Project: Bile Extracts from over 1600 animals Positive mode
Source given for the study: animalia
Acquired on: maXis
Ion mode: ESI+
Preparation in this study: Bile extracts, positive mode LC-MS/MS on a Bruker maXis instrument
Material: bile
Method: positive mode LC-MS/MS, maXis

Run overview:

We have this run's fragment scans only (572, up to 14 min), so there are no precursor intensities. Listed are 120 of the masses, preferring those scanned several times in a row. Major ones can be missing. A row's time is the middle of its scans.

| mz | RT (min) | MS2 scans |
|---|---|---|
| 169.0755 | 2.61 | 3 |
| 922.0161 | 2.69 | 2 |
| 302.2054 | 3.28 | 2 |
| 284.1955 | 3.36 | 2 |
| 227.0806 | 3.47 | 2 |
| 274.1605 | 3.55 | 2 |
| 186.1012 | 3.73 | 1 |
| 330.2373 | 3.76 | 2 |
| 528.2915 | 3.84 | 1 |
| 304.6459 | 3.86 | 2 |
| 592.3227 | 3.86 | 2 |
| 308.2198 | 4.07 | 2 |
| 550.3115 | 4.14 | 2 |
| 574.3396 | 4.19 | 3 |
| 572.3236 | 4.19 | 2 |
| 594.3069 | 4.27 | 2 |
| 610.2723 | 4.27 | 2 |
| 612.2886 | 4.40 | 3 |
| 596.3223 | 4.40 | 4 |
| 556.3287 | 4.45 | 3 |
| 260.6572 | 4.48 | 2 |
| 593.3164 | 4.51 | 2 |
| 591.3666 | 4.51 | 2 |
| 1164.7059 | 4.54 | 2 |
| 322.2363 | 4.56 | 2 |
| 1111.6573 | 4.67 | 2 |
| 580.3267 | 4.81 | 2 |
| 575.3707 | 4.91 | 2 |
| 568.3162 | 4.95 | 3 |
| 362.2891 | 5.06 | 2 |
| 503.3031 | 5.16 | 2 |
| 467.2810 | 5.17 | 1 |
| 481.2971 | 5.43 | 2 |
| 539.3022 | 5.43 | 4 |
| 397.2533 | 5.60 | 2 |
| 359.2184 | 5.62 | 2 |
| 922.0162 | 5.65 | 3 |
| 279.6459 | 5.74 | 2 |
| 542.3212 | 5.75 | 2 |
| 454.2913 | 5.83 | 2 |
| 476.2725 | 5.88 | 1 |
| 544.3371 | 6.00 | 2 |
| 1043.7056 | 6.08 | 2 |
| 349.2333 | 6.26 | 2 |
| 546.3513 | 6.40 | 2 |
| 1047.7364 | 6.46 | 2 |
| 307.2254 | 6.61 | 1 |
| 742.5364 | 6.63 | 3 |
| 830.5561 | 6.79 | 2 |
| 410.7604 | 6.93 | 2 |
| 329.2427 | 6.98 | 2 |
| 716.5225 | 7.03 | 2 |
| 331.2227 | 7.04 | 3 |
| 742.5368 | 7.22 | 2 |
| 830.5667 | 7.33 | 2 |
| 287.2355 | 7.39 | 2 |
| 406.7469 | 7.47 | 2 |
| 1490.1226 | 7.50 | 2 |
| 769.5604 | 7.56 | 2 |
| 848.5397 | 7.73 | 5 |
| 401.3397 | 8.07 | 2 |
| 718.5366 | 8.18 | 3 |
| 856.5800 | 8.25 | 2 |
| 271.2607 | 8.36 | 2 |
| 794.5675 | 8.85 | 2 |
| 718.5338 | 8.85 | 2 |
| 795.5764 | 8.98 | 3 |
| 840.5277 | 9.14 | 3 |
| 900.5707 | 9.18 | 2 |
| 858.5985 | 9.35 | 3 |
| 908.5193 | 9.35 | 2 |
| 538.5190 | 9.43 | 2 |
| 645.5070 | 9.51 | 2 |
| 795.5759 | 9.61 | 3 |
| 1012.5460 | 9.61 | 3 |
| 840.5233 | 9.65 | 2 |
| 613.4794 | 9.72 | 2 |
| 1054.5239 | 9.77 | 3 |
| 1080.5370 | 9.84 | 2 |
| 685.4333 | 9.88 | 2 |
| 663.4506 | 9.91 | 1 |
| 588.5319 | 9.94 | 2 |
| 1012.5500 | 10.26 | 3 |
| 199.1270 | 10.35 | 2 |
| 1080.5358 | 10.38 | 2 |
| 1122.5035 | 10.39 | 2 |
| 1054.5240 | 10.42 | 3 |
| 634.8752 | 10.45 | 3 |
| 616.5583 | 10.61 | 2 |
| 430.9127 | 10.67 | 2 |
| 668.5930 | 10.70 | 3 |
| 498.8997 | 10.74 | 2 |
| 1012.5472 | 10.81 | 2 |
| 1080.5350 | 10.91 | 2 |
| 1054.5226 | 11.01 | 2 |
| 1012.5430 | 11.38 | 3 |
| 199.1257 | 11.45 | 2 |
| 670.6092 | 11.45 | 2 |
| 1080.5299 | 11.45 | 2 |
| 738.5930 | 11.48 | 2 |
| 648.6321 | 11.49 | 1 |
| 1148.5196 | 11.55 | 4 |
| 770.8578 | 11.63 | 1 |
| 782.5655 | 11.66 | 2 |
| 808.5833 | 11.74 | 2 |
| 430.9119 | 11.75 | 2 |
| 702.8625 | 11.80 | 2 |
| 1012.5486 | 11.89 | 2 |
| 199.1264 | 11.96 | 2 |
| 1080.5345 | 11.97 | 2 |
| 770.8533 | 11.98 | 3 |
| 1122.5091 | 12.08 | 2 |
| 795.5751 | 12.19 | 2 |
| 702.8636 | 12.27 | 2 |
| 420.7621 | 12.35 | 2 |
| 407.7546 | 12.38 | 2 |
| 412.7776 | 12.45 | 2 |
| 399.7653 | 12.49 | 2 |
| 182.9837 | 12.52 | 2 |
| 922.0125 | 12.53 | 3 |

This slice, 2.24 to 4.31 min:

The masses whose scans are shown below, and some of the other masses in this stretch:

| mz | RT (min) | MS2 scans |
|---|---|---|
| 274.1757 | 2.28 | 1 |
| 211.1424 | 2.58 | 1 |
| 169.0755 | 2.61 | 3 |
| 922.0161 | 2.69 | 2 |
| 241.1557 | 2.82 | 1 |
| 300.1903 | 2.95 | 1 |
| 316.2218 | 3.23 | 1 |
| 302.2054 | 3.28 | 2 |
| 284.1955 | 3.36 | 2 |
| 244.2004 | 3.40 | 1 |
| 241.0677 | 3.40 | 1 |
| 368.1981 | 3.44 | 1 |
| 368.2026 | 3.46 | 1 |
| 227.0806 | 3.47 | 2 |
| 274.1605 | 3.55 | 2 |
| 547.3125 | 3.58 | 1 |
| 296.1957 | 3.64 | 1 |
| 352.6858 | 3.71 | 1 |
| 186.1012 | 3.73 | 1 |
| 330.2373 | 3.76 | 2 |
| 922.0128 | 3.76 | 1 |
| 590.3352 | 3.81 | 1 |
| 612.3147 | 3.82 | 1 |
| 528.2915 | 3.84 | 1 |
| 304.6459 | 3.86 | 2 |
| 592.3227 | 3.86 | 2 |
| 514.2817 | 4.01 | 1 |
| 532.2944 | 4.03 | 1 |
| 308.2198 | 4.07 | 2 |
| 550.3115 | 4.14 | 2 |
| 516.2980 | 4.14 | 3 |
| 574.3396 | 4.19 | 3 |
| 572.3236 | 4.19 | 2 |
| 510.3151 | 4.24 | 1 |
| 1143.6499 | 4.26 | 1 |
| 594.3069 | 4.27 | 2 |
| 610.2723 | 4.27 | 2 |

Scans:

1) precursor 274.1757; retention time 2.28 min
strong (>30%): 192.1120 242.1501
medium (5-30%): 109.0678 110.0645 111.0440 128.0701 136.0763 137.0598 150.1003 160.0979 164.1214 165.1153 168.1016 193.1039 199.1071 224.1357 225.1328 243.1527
Small ions: 111.0440 C6H7O2+. Formula candidates: C12H24N3O4+ 0.17.

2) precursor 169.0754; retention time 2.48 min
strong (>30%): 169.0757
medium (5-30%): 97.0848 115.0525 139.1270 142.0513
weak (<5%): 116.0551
Ion C11H9N2+, likely [M+H]+ of C11H8N2; structure open.
Peak formulas, by exact mass:
169.0757: C11H9N2+ precursor
142.0513: C9H6N2+•
115.0525: C9H7+ loss of C2H2N2

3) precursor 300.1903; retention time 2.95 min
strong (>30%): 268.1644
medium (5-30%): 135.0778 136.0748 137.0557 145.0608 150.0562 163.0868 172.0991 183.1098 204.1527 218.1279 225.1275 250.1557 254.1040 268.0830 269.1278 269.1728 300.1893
Losses from the precursor: CH4O to 268.1644. Formula candidates: C14H26N3O4+ 0.32.

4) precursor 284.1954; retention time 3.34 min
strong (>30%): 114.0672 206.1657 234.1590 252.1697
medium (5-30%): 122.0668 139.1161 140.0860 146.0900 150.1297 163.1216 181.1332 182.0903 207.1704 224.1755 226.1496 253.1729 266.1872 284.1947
Ion C14H26N3O3+, likely [M+H]+ of C14H25N3O3; structure open.
Peak formulas, by exact mass:
284.1947: C14H26N3O3+ precursor
252.1697: C13H22N3O2+ loss of CH4O
234.1590: C13H20N3O+
182.0903: C8H12N3O2+ loss of C6H14O
181.1332: C10H17N2O+ loss of C4H9NO2
163.1216: C10H15N2+ loss of C4H11NO3

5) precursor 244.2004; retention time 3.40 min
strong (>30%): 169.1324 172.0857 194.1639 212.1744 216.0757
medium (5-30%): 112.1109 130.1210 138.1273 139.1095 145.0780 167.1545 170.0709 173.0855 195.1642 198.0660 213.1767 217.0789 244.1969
Losses from the precursor: CH4O to 212.1744. Small ions: 138.1273 C9H16N+, 112.1109 C7H14N+.

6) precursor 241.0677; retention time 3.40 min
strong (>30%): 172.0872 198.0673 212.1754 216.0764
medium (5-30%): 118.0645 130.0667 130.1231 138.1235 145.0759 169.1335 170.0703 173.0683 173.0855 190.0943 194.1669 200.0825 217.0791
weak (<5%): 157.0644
Small ions: 118.0645 C8H8N+.

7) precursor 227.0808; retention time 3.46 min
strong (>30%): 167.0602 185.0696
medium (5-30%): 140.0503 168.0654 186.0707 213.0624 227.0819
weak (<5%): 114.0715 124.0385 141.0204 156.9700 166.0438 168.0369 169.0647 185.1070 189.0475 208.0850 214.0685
Ion C13H11N2O2+, likely [M+H]+ of C13H10N2O2; structure open. This scan alone may not settle the call.
Peak formulas, by exact mass:
227.0819: C13H11N2O2+ precursor
185.0696: C11H9N2O+ loss of C2H2O
167.0602: C11H7N2+ loss of C2H4O2
Chance of each structure for C13H10N2O2 [M+H]+:
methyl 9H-pyrido[3,4-b]indole-3-carboxylate, COC(=O)c1cc2c(cn1)[nH]c1ccccc12: 0.40
COC(=O)c1nccc2c1[nH]c1ccccc12: 0.11
not listed: 0.49

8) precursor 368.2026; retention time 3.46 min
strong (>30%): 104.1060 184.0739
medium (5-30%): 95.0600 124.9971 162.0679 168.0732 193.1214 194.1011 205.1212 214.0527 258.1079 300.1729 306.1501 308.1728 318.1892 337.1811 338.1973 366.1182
Small ions: 104.1060 C5H14NO+, 95.0600 C5H7N2+.

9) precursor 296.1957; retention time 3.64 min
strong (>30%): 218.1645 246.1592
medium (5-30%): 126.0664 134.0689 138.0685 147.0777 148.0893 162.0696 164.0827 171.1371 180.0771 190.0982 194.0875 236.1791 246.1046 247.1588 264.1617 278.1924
Best ion formula, uncertain: C15H26N3O3+. This scan alone may not settle the call.
Peak formulas, by exact mass:
246.1592: C14H20N3O+
218.1645: C13H20N3+ loss of C2H6O3
190.0982: C12H14O2+•
171.1371: C10H19O2+ loss of C5H7N3O
147.0777: C8H9N3+•

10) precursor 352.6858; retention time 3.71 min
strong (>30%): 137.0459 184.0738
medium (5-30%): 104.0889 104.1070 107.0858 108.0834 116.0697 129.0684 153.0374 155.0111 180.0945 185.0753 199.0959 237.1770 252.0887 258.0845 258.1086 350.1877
Small ions: 116.0697 C5H10NO2+, 107.0858 C8H11+, 104.1070 C5H14NO+.

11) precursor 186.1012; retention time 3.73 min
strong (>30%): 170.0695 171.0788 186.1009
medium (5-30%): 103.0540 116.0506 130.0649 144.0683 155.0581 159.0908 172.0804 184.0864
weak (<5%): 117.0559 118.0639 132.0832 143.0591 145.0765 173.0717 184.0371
Ion C11H12N3+, likely [M+H]+ of C11H11N3; structure open.
Peak formulas, by exact mass:
186.1009: C11H12N3+ precursor
171.0788: C10H9N3+•
170.0695: C10H8N3+ loss of CH4
159.0908: C10H11N2+ loss of HCN
144.0683: C9H8N2+•
143.0591: C9H7N2+ loss of C2H5N
130.0649: C9H8N+ loss of C2H4N2
118.0639: C8H8N+ loss of C3H4N2
103.0540: C8H7+ loss of C3H5N3
Chance of each structure for C11H11N3 [M+H]+:
N-methyl-5-phenylpyrimidin-2-amine, CNc1ncc(-c2ccccc2)cn1: 0.38
not listed: 0.62

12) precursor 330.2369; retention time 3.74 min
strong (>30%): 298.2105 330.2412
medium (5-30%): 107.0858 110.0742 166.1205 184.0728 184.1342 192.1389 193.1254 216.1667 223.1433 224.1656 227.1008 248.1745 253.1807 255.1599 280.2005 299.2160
Losses from the precursor: CH4O to 298.2105. Small ions: 107.0858 C8H11+.

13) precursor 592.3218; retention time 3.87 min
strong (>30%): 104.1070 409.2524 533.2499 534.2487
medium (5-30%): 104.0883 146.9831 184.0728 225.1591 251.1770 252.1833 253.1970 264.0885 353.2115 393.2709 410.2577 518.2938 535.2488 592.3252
Best ion formula, uncertain: C26H52NNaO10P+. Another ion of the same compound would help confirm this.

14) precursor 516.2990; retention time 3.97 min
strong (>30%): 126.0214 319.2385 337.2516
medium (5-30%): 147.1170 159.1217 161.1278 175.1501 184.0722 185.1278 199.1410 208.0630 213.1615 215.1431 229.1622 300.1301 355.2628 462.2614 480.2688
Ion formula C26H46NO7S+; adduct and structure open. Likely class: Steroids and steroid derivatives.
Peak formulas, by exact mass:
319.2385: C24H31+
229.1622: C13H25OS+
215.1431: C15H19O+
213.1615: C16H21+
208.0630: C7H14NO4S+
175.1501: C10H23S+
147.1170: C11H15+
126.0214: C2H8NO3S+

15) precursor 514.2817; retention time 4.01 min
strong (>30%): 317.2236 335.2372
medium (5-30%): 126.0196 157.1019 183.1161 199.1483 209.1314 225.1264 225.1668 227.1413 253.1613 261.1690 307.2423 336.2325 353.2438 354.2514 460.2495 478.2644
Tentatively 7-oxo-taurodeoxycholate, CC(CCC(=O)NCCS(=O)(=O)O)C1CCC2C3C(=O)CC4CC(O)CCC4(C)C3CC(O)C12C (C26H43NO7S, [M+H]+). Likely class: Steroids and steroid derivatives.
Peak formulas, by exact mass:
460.2495: C26H38NO4S+ loss of 3 H2O
354.2514: C24H34O2+•
353.2438: C24H33O2+
317.2236: C24H29+
307.2423: C20H35S+
261.1690: C13H25O5+
227.1413: C16H19O+
225.1668: C14H25S+
225.1264: C16H17O+
209.1314: C16H17+
183.1161: C14H15+
Chance of each structure for C26H43NO7S [M+H]+:
7-oxo-taurodeoxycholate, CC(CCC(=O)NCCS(=O)(=O)O)C1CCC2C3C(=O)CC4CC(O)CCC4(C)C3CC(O)C12C: 0.66
not listed: 0.34

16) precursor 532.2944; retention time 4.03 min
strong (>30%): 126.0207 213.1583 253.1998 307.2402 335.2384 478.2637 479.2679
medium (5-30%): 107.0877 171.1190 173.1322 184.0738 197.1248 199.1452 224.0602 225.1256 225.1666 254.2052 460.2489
Ion C26H46NO8S+, likely [M+H]+ of C26H45NO8S; structure open. Likely class: Steroids and steroid derivatives.
Peak formulas, by exact mass:
460.2489: C26H38NO4S+
307.2402: C23H31+
225.1666: C14H25S+
225.1256: C16H17O+
173.1322: C13H17+
171.1190: C10H19S+
126.0207: C2H8NO3S+
Chance of each structure for C26H45NO8S [M+H]+:
CC(CC(O)C(=O)NCCS(=O)(=O)O)C1CCC2C3C(O)CC4CC(O)CCC4(C)C3CC(O)C12C: 0.45
CC(CC(O)C(=O)NCCS(=O)(=O)O)C1CC(O)C2C3C(O)CC4CC(O)CCC4(C)C3CCC12C: 0.07
not listed: 0.48

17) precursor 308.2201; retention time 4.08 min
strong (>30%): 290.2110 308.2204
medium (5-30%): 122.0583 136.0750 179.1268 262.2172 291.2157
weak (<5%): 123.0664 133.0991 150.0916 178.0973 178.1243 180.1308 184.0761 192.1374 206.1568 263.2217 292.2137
Ion C18H30NO3+, likely [M+H]+ of C18H29NO3; structure open. Likely class: Pyridines and derivatives.
Peak formulas, by exact mass:
308.2204: C18H30NO3+ precursor
290.2110: C18H28NO2+ loss of H2O
192.1374: C12H18NO+ loss of C6H12O2
136.0750: C8H10NO+ loss of C10H20O2
122.0583: C7H8NO+ loss of C11H22O2

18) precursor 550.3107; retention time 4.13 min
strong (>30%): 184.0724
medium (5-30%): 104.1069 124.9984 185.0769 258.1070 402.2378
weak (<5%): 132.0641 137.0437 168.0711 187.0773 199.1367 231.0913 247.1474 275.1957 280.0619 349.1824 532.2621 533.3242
Best ion formula, uncertain: C26H49NO9P+. Likely class: Glycerophospholipids.
Peak formulas, by exact mass:
402.2378: C20H37NO5P+ loss of C6H12O4
258.1070: C8H21NO6P+
124.9984: C2H6O4P+
104.1069: C5H14NO+

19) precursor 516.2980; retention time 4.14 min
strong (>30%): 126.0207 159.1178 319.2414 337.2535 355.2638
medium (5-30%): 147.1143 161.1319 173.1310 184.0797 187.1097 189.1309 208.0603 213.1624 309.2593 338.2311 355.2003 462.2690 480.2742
Ion formula C26H46NO7S+; adduct and structure open. Likely class: Steroids and steroid derivatives.
Peak formulas, by exact mass:
480.2742: C26H42NO5S+ loss of 2 H2O
355.2638: C21H39O2S+ loss of C5H7NO5
338.2311: C19H32NO4+ loss of C7H14O3S
337.2535: C21H37OS+ loss of C5H9NO6
309.2593: C20H37S+
213.1624: C16H21+
208.0603: C10H10NO4+
189.1309: C10H21OS+
187.1097: C13H15O+
173.1310: C13H17+
161.1319: C12H17+
126.0207: C2H8NO3S+

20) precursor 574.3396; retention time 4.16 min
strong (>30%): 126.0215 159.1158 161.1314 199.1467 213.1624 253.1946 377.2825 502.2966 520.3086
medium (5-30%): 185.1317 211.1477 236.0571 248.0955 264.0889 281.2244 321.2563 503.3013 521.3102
C29H51NO8S, [M+H]+: CC(CCC(O)C(C)C(=O)NCCS(=O)(=O)O)C1CCC2C3C(O)CC4CC(O)CCC4(C)C3CC(O)C12C or an isomer (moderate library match).
Peak formulas, by exact mass:
520.3086: C29H46NO5S+ loss of 3 H2O
502.2966: C29H44NO4S+
281.2244: C21H29+
264.0889: C10H18NO5S+
253.1946: C19H25+
236.0571: C8H14NO5S+
213.1624: C16H21+
211.1477: C16H19+
199.1467: C15H19+
185.1317: C14H17+
161.1314: C12H17+
159.1158: C12H15+
126.0215: C2H8NO3S+

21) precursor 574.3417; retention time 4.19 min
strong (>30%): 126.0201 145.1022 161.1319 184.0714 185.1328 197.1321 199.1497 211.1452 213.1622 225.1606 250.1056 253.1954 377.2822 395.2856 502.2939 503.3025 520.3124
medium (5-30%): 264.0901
Level 3: C29H51NO8S | [M+H]+ | S(=O)(=O)(O)CCNC(=O)C(C)C(O)CCC(C)C1CCC2C3C(O)CC4CC(O)CCC4(C)C3CC(O)C12C or isomer.
Peak formulas, by exact mass:
503.3025: C26H47O7S+ loss of C3H5NO
502.2939: C29H44NO4S+
264.0901: C10H18NO5S+
253.1954: C16H29S+
250.1056: C13H16NO4+
213.1622: C16H21+
199.1497: C12H23S+
161.1319: C12H17+
126.0201: C2H8NO3S+

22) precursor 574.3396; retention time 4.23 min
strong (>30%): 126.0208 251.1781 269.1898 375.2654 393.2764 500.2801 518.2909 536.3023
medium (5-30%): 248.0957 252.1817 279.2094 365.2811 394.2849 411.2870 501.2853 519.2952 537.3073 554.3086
[M+H]+ of C29H51NO8S; probably CC(CCC(O)C(C)C(=O)NCCS(=O)(=O)O)C1CCC2C3C(O)CC4CC(O)CCC4(C)C3CC(O)C12C or a near isomer. Likely class: Steroids and steroid derivatives. This scan alone may not settle the call.
Peak formulas, by exact mass:
411.2870: C27H39O3+
393.2764: C27H37O2+
375.2654: C27H35O+
365.2811: C26H37O+
279.2094: C21H27+
251.1781: C19H23+
126.0208: C2H8NO3S+
Chance of each structure for C29H51NO8S [M+H]+:
CC(CCC(O)C(C)C(=O)NCCS(=O)(=O)O)C1CCC2C3C(O)CC4CC(O)CCC4(C)C3CC(O)C12C: 0.27
not listed: 0.73

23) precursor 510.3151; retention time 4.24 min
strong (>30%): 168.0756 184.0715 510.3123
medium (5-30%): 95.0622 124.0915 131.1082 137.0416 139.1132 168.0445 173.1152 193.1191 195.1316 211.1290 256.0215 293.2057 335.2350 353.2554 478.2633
Formula candidates: C26H44N3O7+ 0.09.

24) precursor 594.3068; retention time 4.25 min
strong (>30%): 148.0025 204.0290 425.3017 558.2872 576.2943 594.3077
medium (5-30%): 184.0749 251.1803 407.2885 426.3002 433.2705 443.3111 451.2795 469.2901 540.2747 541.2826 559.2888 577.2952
Ion C29H49NNaO8S+, likely [M+Na]+ of C29H49NO8S; structure open. Likely class: Steroids and steroid derivatives.
Peak formulas, by exact mass:
594.3077: C29H49NNaO8S+ precursor
576.2943: C29H47NNaO7S+ loss of H2O
541.2826: C28H45O8S+ loss of CH4NNa
407.2885: C26H40NaO2+ loss of C3H9NO6S

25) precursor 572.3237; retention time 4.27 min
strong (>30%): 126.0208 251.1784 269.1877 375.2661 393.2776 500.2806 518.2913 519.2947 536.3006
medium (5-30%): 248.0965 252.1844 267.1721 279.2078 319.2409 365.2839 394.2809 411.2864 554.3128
Elutes with scan 24, and together they fit one molecule, C29H49NO8S, as [M+Na]+ there and [M+H]+ here. The ion is then C29H50NO8S+.
Peak formulas, by exact mass:
536.3006: C29H46NO6S+ loss of 2 H2O
518.2913: C29H44NO5S+ loss of 3 H2O
500.2806: C29H42NO4S+
375.2661: C27H35O+
279.2078: C21H27+
267.1721: C19H23O+
251.1784: C19H23+
126.0208: C2H8NO3S+

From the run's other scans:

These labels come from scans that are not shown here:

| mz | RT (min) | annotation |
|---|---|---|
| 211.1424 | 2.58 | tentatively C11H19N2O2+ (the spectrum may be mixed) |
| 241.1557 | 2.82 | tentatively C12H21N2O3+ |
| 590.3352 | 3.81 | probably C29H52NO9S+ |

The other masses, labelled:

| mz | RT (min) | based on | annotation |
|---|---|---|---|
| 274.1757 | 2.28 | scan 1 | unknown |
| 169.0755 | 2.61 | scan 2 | probably C11H8N2 [M+H]+ |
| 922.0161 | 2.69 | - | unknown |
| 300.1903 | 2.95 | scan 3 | unknown |
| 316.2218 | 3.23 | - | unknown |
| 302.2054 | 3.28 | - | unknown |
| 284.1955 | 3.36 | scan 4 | probably C14H25N3O3 [M+H]+ |
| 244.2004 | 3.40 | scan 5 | unknown |
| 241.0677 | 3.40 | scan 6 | unknown |
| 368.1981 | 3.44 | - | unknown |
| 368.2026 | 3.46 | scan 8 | unknown |
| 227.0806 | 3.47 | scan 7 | probably C13H10N2O2 [M+H]+ |
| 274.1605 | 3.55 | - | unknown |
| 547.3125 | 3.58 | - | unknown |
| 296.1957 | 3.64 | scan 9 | tentatively C15H26N3O3+ |
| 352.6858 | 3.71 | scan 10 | unknown |
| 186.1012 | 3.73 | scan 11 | probably C11H11N3 [M+H]+ |
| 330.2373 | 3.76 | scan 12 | unknown |
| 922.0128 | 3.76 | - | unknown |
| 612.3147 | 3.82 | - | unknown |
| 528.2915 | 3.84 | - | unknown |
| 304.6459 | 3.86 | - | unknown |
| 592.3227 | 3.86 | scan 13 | tentatively C26H52NNaO10P+ |
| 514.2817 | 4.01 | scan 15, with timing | tentatively 7-oxo-taurodeoxycholate, C26H43NO7S [M+H]+, though it may just be [M+H-H2O]+ of the molecule that gives 532.2944 (C26H45NO8S) |
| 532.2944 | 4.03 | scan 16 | probably C26H45NO8S [M+H]+ |
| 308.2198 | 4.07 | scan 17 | probably C18H29NO3 [M+H]+ |
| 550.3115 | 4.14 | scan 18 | tentatively C26H49NO9P+ |
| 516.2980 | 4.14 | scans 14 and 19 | C26H46NO7S+ |
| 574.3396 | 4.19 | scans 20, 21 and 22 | likely CC(CCC(O)C(C)C(=O)NCCS(=O)(=O)O)C1CCC2C3C(O)CC4CC(O)CCC4(C)C3CC(O)C12C or an isomer, C29H51NO8S [M+H]+ |
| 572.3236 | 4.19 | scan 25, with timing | probably [M+H]+ of the molecule that gives 594.3069 (C29H49NO8S) |
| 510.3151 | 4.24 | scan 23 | unknown |
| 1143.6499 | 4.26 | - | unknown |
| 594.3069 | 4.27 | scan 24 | probably C29H49NO8S [M+Na]+ |
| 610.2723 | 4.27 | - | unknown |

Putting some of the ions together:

- At 4.27 min, 2 masses probably come from one molecule, C29H49NO8S: 594.3069 [M+Na]+ and 572.3236 [M+H]+.